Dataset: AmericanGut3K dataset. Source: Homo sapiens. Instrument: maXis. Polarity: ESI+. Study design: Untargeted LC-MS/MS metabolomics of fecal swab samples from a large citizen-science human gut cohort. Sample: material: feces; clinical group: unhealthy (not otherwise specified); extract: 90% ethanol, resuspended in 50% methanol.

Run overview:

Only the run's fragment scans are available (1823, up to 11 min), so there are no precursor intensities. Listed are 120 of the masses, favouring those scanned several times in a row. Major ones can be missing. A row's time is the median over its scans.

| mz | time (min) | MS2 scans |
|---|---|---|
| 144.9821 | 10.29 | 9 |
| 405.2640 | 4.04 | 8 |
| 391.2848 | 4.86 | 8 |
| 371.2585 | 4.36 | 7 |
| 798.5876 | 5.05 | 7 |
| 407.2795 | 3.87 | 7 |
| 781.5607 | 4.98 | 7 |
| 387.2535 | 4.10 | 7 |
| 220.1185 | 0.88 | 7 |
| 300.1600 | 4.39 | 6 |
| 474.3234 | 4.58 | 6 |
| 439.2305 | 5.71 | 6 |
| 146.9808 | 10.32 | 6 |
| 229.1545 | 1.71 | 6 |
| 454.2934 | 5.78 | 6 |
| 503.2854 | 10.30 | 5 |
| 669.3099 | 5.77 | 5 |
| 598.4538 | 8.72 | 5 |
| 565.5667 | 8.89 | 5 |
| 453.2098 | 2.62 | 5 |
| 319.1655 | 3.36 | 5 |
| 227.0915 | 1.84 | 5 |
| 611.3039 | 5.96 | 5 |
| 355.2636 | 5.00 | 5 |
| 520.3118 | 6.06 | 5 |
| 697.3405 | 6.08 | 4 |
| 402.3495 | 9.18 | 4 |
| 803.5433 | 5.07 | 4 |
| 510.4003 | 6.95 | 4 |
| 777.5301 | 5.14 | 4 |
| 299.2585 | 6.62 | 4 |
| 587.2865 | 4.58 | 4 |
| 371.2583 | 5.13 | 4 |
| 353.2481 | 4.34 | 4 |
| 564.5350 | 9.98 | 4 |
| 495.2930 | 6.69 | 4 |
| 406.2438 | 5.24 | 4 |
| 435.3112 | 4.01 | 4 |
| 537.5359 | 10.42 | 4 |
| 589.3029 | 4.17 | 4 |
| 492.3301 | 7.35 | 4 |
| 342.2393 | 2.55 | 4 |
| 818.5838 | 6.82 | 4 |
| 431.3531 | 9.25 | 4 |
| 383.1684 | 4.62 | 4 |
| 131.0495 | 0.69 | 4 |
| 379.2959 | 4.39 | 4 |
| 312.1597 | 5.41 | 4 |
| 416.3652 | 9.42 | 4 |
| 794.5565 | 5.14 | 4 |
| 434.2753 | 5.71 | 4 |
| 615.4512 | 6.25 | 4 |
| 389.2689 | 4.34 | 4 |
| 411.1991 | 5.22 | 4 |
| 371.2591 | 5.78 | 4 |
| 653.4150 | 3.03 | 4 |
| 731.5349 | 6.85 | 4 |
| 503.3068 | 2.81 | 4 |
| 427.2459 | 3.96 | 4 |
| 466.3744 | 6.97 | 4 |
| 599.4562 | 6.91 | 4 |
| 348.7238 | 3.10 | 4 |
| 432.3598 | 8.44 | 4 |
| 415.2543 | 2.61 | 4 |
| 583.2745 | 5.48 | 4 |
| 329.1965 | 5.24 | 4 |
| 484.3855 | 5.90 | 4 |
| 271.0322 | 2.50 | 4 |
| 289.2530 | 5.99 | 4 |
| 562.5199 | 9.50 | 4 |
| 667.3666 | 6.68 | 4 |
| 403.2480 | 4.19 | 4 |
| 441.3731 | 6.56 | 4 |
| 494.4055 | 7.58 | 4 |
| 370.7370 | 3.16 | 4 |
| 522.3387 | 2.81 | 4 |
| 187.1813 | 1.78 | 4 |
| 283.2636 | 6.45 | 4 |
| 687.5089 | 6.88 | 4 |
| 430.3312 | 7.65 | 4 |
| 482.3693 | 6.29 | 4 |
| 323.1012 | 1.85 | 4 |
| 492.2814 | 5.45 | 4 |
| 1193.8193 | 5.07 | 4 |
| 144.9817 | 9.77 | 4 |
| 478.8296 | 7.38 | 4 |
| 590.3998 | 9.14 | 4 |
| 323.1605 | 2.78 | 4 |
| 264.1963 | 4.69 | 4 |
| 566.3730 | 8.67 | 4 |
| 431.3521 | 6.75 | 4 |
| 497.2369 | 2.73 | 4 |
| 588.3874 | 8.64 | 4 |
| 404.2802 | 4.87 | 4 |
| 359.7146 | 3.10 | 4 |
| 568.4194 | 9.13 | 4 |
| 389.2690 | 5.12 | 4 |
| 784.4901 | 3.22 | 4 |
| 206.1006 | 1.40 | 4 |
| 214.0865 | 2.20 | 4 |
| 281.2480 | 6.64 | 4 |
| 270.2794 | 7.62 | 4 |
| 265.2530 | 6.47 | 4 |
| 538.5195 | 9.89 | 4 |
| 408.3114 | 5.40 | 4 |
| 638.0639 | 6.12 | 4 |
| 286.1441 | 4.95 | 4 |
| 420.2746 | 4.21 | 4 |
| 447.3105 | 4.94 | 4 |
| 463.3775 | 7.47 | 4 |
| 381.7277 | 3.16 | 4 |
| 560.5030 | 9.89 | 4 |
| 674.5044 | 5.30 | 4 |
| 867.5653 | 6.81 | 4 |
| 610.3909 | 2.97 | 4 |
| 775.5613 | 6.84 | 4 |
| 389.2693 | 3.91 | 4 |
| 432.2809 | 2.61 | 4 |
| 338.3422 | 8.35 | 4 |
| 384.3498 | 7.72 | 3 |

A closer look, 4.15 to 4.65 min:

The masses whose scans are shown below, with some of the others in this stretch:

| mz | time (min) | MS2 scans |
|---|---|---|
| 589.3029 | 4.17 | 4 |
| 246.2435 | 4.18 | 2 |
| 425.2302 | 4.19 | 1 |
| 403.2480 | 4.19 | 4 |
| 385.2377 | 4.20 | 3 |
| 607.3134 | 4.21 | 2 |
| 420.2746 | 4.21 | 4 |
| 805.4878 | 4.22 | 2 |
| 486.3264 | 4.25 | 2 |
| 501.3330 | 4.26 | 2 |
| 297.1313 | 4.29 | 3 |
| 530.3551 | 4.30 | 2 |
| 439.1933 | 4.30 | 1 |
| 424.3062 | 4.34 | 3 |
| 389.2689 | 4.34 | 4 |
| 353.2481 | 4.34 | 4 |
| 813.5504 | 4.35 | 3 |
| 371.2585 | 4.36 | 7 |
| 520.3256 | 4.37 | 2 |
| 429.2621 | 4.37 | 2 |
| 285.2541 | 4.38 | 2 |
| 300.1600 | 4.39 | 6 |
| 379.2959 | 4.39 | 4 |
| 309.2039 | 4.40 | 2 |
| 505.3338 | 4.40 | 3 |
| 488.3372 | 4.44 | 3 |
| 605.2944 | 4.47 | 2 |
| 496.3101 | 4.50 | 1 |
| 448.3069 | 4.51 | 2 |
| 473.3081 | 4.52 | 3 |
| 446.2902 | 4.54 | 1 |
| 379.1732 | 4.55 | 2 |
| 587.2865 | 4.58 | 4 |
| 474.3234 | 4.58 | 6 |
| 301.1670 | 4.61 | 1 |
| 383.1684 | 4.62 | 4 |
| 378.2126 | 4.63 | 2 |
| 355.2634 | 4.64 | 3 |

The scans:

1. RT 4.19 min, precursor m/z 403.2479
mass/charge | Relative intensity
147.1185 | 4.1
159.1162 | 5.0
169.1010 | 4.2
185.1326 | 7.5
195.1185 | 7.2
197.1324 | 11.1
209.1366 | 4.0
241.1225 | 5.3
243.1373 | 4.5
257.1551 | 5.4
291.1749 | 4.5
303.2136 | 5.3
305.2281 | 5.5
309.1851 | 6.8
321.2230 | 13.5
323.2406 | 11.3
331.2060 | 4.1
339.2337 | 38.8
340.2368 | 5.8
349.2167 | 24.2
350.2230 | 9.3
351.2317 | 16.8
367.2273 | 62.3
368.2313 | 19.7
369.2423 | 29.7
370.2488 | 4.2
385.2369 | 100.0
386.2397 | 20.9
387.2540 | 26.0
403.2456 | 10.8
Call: Composition C24H35O5+; not identified further.

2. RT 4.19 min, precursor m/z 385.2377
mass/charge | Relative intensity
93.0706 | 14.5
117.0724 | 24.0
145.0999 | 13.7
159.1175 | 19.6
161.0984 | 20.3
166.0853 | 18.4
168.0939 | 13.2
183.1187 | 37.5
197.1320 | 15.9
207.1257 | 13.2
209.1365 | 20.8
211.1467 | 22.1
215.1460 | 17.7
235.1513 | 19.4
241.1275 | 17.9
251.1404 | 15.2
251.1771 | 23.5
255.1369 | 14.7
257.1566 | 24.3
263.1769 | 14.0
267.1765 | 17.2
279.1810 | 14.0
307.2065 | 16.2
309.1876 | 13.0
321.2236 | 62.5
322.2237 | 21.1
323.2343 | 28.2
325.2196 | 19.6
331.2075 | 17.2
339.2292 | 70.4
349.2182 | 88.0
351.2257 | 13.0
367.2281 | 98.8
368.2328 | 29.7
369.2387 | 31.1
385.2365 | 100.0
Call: Composition C24H33O4+; not identified further.

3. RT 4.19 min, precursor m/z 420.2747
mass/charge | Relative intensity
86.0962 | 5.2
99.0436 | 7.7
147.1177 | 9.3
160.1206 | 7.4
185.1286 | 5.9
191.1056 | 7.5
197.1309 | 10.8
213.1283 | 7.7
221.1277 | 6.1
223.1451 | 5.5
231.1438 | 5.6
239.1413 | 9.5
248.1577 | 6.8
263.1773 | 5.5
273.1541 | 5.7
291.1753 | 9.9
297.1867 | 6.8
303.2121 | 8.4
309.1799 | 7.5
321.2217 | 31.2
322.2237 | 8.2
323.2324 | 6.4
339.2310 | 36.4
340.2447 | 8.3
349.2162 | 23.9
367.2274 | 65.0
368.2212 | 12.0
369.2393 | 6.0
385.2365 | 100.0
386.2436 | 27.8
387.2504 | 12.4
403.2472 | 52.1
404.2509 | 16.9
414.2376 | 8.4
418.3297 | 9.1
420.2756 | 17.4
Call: Composition C24H38NO5+; not identified further. This scan alone may not settle the call.

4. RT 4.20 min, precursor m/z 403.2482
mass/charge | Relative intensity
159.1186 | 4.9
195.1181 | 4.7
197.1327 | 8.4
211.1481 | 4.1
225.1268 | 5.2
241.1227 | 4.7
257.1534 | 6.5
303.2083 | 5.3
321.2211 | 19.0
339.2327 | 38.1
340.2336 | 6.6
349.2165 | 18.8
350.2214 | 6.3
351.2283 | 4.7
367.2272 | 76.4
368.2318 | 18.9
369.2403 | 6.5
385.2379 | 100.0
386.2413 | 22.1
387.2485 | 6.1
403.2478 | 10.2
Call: [M+H]+, C24H34O5, CC(CCC(=O)O)C1CCC2C3C(=O)CC4CC(=O)CCC4(C)C3CC(=O)C12C, Dehydrocholic acid [level 2].
Peak formulas, by exact mass: 195.1181: C15H15+; 197.1327: C15H17+; 211.1481: C16H19+; 241.1227: C16H17O2+; 321.2211: C23H29O+; 339.2327: C23H31O2+; 349.2165: C24H29O2+; 367.2272: C24H31O3+; 385.2379: C24H33O4+; 403.2478: C24H35O5+ precursor

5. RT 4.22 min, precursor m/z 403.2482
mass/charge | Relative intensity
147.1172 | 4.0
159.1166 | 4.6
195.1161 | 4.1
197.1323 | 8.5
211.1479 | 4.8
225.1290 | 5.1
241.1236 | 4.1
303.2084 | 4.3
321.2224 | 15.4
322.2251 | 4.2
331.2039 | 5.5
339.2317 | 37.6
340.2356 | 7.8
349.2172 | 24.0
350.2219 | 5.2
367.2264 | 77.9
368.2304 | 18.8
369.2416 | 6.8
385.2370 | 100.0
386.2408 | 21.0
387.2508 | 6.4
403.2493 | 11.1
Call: Composition C24H35O5+; not identified further.

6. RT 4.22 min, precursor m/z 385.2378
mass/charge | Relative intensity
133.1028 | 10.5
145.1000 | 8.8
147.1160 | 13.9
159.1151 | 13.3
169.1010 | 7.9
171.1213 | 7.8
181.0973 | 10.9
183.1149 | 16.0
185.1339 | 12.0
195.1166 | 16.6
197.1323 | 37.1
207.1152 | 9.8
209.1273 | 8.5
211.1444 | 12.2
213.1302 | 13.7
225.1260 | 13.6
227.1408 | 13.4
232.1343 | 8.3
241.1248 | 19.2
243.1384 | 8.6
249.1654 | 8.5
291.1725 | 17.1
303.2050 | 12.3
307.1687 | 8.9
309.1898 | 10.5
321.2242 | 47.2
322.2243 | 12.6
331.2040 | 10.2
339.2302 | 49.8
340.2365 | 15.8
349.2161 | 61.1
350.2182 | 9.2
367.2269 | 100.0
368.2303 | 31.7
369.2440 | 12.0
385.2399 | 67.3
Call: Elutes with scan 4, and together they fit one molecule, C24H34O5, as [M+H]+ there and [M+H-H2O]+ here. So this ion is probably C24H33O4+.

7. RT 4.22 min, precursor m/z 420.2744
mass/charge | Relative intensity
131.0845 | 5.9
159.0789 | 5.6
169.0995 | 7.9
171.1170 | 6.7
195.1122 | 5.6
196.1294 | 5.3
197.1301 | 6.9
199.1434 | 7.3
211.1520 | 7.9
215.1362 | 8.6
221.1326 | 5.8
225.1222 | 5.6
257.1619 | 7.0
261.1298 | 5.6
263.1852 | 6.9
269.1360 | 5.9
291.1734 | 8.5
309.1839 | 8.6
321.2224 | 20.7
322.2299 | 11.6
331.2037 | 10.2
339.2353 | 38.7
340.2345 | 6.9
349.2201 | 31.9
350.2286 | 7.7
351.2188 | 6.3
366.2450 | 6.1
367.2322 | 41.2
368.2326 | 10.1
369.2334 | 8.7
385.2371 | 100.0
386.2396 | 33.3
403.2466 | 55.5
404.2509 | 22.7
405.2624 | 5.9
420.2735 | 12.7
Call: Appears at about the same time as scan 4, and together they fit one molecule, C24H34O5, as [M+H]+ there and [M+NH4]+ here. So this ion is probably C24H38NO5+.

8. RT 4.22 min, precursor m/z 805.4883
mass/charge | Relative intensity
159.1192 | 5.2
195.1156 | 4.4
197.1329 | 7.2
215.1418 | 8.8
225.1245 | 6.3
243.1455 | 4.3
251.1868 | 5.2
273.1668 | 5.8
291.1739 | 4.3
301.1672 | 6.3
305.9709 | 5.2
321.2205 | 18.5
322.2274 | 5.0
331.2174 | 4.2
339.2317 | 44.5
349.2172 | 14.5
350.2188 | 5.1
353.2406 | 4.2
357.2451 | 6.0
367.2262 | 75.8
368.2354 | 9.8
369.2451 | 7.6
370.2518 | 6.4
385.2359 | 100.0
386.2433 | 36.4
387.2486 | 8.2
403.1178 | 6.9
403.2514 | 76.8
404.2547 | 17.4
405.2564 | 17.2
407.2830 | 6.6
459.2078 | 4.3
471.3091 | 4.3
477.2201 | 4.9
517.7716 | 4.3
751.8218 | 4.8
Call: Appears at about the same time as scan 4, and the two masses fit one molecule, C24H34O5, as [M+H]+ there and [2M+H]+ here. That would make the ion C48H69O10+.

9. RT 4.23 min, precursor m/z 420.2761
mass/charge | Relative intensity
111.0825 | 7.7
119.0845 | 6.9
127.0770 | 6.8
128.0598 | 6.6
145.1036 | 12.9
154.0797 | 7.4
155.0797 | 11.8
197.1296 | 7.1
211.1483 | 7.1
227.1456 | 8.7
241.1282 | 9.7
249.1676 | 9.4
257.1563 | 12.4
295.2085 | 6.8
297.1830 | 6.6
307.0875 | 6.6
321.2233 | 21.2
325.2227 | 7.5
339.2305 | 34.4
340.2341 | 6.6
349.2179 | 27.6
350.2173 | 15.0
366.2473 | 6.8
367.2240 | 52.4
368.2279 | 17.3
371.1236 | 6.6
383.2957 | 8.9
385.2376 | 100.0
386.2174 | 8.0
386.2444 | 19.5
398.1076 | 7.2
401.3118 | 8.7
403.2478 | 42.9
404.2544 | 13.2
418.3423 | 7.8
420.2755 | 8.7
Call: Comes out with scan 4, and the two masses fit one molecule, C24H34O5, as [M+H]+ there and [M+NH4]+ here. That would make the ion C24H38NO5+.
Peak formulas, by exact mass: 211.1483: C16H19+; 321.2233: C23H29O+; 349.2179: C24H29O2+; 385.2376: C24H33O4+; 403.2478: C24H35O5+; 420.2755: C24H38NO5+ precursor

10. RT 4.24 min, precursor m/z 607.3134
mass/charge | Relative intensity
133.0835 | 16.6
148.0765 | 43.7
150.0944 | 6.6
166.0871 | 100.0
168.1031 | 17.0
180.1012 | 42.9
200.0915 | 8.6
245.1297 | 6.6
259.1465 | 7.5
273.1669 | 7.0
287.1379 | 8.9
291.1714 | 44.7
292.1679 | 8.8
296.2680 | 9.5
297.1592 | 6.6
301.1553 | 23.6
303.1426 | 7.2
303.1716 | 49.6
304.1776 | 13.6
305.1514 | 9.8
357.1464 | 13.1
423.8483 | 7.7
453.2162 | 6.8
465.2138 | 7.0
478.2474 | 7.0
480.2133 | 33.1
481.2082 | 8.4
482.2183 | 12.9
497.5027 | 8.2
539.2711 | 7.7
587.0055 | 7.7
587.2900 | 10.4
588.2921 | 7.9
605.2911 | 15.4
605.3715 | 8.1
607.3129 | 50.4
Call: Ion formula probably C33H43N4O7+. Confidence 0.79.
Peak formulas, by exact mass: 148.0765: C9H10NO+; 166.0871: C9H12NO2+; 168.1031: C9H14NO2+; 180.1012: C8H12N4O+•; 200.0915: C9H14NO4+; 245.1297: C14H17N2O2+; 291.1714: C16H23N2O3+; 301.1553: C17H21N2O3+; 303.1716: C17H23N2O3+; 305.1514: C16H21N2O4+; 357.1464: C19H21N2O5+; 465.2138: C25H29N4O5+; 480.2133: C26H30N3O6+; 481.2082: C25H29N4O6+; 482.2183: C27H32NO7+; 607.3129: C33H43N4O7+ precursor

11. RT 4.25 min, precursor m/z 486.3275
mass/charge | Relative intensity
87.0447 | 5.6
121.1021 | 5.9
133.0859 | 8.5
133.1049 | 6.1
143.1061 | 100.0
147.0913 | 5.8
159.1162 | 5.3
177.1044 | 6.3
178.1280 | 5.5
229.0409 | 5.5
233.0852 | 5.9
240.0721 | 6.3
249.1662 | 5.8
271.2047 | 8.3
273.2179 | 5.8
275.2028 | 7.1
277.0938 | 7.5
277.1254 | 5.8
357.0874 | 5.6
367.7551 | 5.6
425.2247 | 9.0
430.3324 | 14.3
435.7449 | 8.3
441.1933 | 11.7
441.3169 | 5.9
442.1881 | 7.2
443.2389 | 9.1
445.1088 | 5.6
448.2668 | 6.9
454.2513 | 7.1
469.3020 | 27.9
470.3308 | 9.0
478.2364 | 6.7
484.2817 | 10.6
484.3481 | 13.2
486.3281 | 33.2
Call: Composition C22H48NO10+; not identified further. This scan alone may not settle the call.

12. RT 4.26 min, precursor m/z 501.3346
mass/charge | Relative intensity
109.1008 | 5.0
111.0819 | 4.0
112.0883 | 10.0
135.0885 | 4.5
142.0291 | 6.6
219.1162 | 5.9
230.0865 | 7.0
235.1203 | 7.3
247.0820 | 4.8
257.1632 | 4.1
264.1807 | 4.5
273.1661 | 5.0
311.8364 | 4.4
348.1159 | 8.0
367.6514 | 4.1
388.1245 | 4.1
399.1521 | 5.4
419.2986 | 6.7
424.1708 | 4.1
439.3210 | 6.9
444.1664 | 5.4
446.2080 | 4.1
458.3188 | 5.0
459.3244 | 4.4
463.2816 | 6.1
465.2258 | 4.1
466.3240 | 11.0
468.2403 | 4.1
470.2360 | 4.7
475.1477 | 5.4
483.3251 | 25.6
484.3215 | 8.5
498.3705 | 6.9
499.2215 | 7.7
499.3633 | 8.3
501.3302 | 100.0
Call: Formula candidates: C26H49N2O5S+ 0.21. Precursor loses H2O to 483.3251, C2H2O to 459.3244.

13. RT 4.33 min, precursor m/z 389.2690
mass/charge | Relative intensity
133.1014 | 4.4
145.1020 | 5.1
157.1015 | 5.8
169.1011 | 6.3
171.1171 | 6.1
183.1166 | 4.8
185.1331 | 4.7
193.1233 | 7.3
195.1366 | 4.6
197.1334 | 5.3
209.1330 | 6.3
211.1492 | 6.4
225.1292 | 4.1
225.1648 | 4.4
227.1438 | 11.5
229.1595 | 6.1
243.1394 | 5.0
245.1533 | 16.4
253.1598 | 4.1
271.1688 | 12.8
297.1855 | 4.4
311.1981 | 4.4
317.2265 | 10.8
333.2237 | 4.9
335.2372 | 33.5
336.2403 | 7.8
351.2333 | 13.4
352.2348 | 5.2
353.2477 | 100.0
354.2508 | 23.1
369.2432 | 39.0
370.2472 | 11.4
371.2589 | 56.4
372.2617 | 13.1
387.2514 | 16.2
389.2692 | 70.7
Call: Composition C24H37O4+; not identified further. Confidence 1.00.
Peak formulas, by exact mass: 133.1014: C10H13+; 145.1020: C11H13+; 157.1015: C12H13+; 169.1011: C13H13+; 171.1171: C13H15+; 183.1166: C14H15+; 185.1331: C14H17+; 193.1233: C12H17O2+; 197.1334: C15H17+; 209.1330: C16H17+; 211.1492: C16H19+; 225.1648: C17H21+; 227.1438: C16H19O+; 229.1595: C16H21O+; 243.1394: C16H19O2+; 317.2265: C24H29+; 335.2372: C24H31O+; 353.2477: C24H33O2+; 371.2589: C24H35O3+; 389.2692: C24H37O4+ precursor

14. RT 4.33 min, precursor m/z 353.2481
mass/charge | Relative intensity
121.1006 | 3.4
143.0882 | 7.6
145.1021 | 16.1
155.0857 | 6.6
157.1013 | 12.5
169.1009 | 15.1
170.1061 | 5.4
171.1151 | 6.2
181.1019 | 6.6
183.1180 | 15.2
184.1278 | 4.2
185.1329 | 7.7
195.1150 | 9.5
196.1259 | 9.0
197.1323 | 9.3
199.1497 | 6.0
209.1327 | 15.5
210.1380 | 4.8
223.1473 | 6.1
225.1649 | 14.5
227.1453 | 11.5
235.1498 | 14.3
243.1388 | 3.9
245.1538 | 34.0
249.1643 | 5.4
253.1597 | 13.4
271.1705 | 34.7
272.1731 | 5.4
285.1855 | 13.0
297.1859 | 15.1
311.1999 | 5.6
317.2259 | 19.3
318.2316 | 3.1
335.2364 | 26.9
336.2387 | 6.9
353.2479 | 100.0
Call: Composition C24H33O2+; not identified further. Confidence 1.00. Likely class: Steroids and steroid derivatives. May be an in-source fragment.
Peak formulas, by exact mass: 121.1006: C9H13+; 145.1021: C11H13+; 155.0857: C12H11+; 157.1013: C12H13+; 169.1009: C13H13+; 181.1019: C14H13+; 183.1180: C14H15+; 185.1329: C14H17+; 196.1259: C15H16+•; 197.1323: C15H17+; 199.1497: C15H19+; 209.1327: C16H17+; 225.1649: C17H21+; 235.1498: C18H19+; 243.1388: C16H19O2+; 245.1538: C16H21O2+; 249.1643: C19H21+; 253.1597: C18H21O+; 271.1705: C18H23O2+; 285.1855: C19H25O2+; 297.1859: C20H25O2+; 353.2479: C24H33O2+ precursor

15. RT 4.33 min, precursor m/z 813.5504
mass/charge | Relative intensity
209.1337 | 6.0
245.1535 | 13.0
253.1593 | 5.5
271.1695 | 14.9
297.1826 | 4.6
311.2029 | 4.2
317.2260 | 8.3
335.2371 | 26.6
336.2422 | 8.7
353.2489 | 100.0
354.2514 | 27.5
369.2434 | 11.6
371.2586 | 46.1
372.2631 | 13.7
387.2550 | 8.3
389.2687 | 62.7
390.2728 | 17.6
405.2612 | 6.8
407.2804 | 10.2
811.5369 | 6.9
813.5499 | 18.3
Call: Composition C48H77O10+; not identified further. Confidence 1.00. Likely class: Steroids and steroid derivatives.
Peak formulas, by exact mass: 209.1337: C16H17+; 245.1535: C16H21O2+; 253.1593: C18H21O+; 271.1695: C18H23O2+; 335.2371: C24H31O+; 353.2489: C24H33O2+; 369.2434: C24H33O3+; 371.2586: C24H35O3+; 387.2550: C24H35O4+; 389.2687: C24H37O4+; 407.2804: C24H39O5+; 813.5499: C48H77O10+ precursor

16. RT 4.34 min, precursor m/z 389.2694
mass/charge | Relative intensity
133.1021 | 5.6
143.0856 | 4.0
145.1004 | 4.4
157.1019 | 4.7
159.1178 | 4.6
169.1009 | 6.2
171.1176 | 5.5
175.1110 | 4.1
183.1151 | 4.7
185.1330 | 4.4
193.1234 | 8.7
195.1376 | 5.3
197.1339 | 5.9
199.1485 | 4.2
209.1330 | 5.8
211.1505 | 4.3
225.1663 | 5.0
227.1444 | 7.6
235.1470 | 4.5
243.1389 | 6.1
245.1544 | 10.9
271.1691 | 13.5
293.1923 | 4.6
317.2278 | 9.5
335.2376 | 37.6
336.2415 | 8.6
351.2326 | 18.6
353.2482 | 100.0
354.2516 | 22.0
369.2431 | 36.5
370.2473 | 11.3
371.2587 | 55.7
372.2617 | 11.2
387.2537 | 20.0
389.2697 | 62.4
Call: Composition C24H37O4+; not identified further. Confidence 1.00. Likely class: Steroids and steroid derivatives.
Peak formulas, by exact mass: 133.1021: C10H13+; 143.0856: C11H11+; 157.1019: C12H13+; 159.1178: C12H15+; 169.1009: C13H13+; 171.1176: C13H15+; 185.1330: C14H17+; 193.1234: C12H17O2+; 195.1376: C12H19O2+; 197.1339: C15H17+; 199.1485: C15H19+; 209.1330: C16H17+; 227.1444: C16H19O+; 243.1389: C16H19O2+; 245.1544: C16H21O2+; 271.1691: C18H23O2+; 317.2278: C24H29+; 335.2376: C24H31O+; 353.2482: C24H33O2+; 371.2587: C24H35O3+; 389.2697: C24H37O4+ precursor

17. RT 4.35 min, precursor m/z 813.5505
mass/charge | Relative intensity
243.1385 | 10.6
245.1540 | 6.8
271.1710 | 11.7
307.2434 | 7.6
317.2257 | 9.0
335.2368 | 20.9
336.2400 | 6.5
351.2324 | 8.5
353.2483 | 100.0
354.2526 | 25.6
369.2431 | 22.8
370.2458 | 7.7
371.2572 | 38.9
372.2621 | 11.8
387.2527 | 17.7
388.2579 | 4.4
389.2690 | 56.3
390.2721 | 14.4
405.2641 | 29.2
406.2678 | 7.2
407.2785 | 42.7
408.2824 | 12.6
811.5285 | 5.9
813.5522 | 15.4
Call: Composition C48H77O10+; not identified further. Confidence 1.00. Likely class: Steroids and steroid derivatives.
Peak formulas, by exact mass: 243.1385: C16H19O2+; 245.1540: C16H21O2+; 271.1710: C18H23O2+; 307.2434: C23H31+; 335.2368: C24H31O+; 351.2324: C24H31O2+; 353.2483: C24H33O2+; 369.2431: C24H33O3+; 389.2690: C24H37O4+; 405.2641: C24H37O5+; 813.5522: C48H77O10+ precursor

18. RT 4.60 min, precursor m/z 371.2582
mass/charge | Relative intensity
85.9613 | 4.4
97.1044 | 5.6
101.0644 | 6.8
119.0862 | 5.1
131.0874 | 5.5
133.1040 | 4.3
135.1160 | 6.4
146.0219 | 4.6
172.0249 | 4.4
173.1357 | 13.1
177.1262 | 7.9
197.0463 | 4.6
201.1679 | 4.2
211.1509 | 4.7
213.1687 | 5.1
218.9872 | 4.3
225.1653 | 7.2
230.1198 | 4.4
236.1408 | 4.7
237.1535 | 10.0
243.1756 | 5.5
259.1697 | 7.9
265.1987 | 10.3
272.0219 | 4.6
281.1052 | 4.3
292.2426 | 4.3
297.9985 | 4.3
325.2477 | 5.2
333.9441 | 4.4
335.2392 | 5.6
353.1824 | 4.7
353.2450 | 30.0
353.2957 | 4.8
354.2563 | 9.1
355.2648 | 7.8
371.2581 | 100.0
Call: Ion formula probably C24H35O3+.

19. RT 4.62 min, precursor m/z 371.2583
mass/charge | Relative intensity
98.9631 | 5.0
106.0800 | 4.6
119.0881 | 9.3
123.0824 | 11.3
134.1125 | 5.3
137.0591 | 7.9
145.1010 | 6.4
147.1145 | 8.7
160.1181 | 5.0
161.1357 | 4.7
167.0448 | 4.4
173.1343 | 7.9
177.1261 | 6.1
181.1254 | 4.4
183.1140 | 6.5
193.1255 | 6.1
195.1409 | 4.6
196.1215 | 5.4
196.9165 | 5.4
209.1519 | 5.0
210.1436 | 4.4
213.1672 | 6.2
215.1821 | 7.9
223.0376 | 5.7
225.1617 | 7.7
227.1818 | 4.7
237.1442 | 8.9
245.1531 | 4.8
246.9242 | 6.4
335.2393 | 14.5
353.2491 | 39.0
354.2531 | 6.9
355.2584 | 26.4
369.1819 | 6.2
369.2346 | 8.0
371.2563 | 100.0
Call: Precursor loses H2O to 353.2491, 2 H2O to 335.2393.

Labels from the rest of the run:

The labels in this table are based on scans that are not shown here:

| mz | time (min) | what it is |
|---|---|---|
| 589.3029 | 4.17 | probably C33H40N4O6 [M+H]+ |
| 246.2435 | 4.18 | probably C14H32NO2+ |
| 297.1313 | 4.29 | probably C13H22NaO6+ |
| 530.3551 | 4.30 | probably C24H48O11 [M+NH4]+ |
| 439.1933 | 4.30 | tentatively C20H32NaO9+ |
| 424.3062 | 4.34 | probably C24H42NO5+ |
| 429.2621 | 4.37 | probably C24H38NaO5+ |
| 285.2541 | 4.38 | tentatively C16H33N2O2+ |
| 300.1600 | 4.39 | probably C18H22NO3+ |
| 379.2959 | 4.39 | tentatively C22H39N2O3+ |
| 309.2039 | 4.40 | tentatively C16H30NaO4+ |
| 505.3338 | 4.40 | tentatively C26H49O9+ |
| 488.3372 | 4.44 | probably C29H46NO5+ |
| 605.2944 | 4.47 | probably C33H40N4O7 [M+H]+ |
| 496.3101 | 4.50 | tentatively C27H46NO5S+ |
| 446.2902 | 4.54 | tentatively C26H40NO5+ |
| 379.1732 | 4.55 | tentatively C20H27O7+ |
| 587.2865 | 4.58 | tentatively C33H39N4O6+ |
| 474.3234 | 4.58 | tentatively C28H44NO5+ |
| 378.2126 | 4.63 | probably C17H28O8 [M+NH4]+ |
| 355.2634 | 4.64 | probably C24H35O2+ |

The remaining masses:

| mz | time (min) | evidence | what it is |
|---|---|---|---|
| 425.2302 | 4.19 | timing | probably [M+Na]+ of the molecule that gives 403.2480 (putatively Dehydrocholic acid) |
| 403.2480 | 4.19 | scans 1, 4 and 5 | putatively Dehydrocholic acid, C24H34O5 [M+H]+ |
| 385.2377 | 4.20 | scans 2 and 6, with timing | probably [M+H-H2O]+ of the molecule that gives 403.2480 (putatively Dehydrocholic acid) |
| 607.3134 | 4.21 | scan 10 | tentatively C33H43N4O7+ |
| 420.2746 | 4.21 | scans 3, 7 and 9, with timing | probably [M+NH4]+ of the molecule that gives 403.2480 (putatively Dehydrocholic acid) |
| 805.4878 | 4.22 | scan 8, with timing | probably [2M+H]+ of the molecule that gives 403.2480 (putatively Dehydrocholic acid) |
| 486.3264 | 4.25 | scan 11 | probably C22H48NO10+ |
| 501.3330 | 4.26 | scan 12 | unlabelled |
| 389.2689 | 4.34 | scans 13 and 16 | C24H37O4+ |
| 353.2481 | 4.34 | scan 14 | C24H33O2+ |
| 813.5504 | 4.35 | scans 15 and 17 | C48H77O10+ |
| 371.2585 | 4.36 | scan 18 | tentatively C24H35O3+ |
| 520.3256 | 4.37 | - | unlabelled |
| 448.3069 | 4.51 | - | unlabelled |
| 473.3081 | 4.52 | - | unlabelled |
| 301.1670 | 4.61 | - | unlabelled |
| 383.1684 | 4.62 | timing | probably [M+Na]+ of the molecule that gives 378.2126 (C17H28O8) |

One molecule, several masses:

- At 4.19 min, 5 masses probably come from one molecule, putatively Dehydrocholic acid (C24H34O5): 403.2480 [M+H]+, 425.2302 [M+Na]+, 420.2746 [M+NH4]+, 385.2377 [M+H-H2O]+ and 805.4878 [2M+H]+.
- At 4.63 min, 2 masses probably come from one molecule, C17H28O8: 378.2126 [M+NH4]+ and 383.1684 [M+Na]+.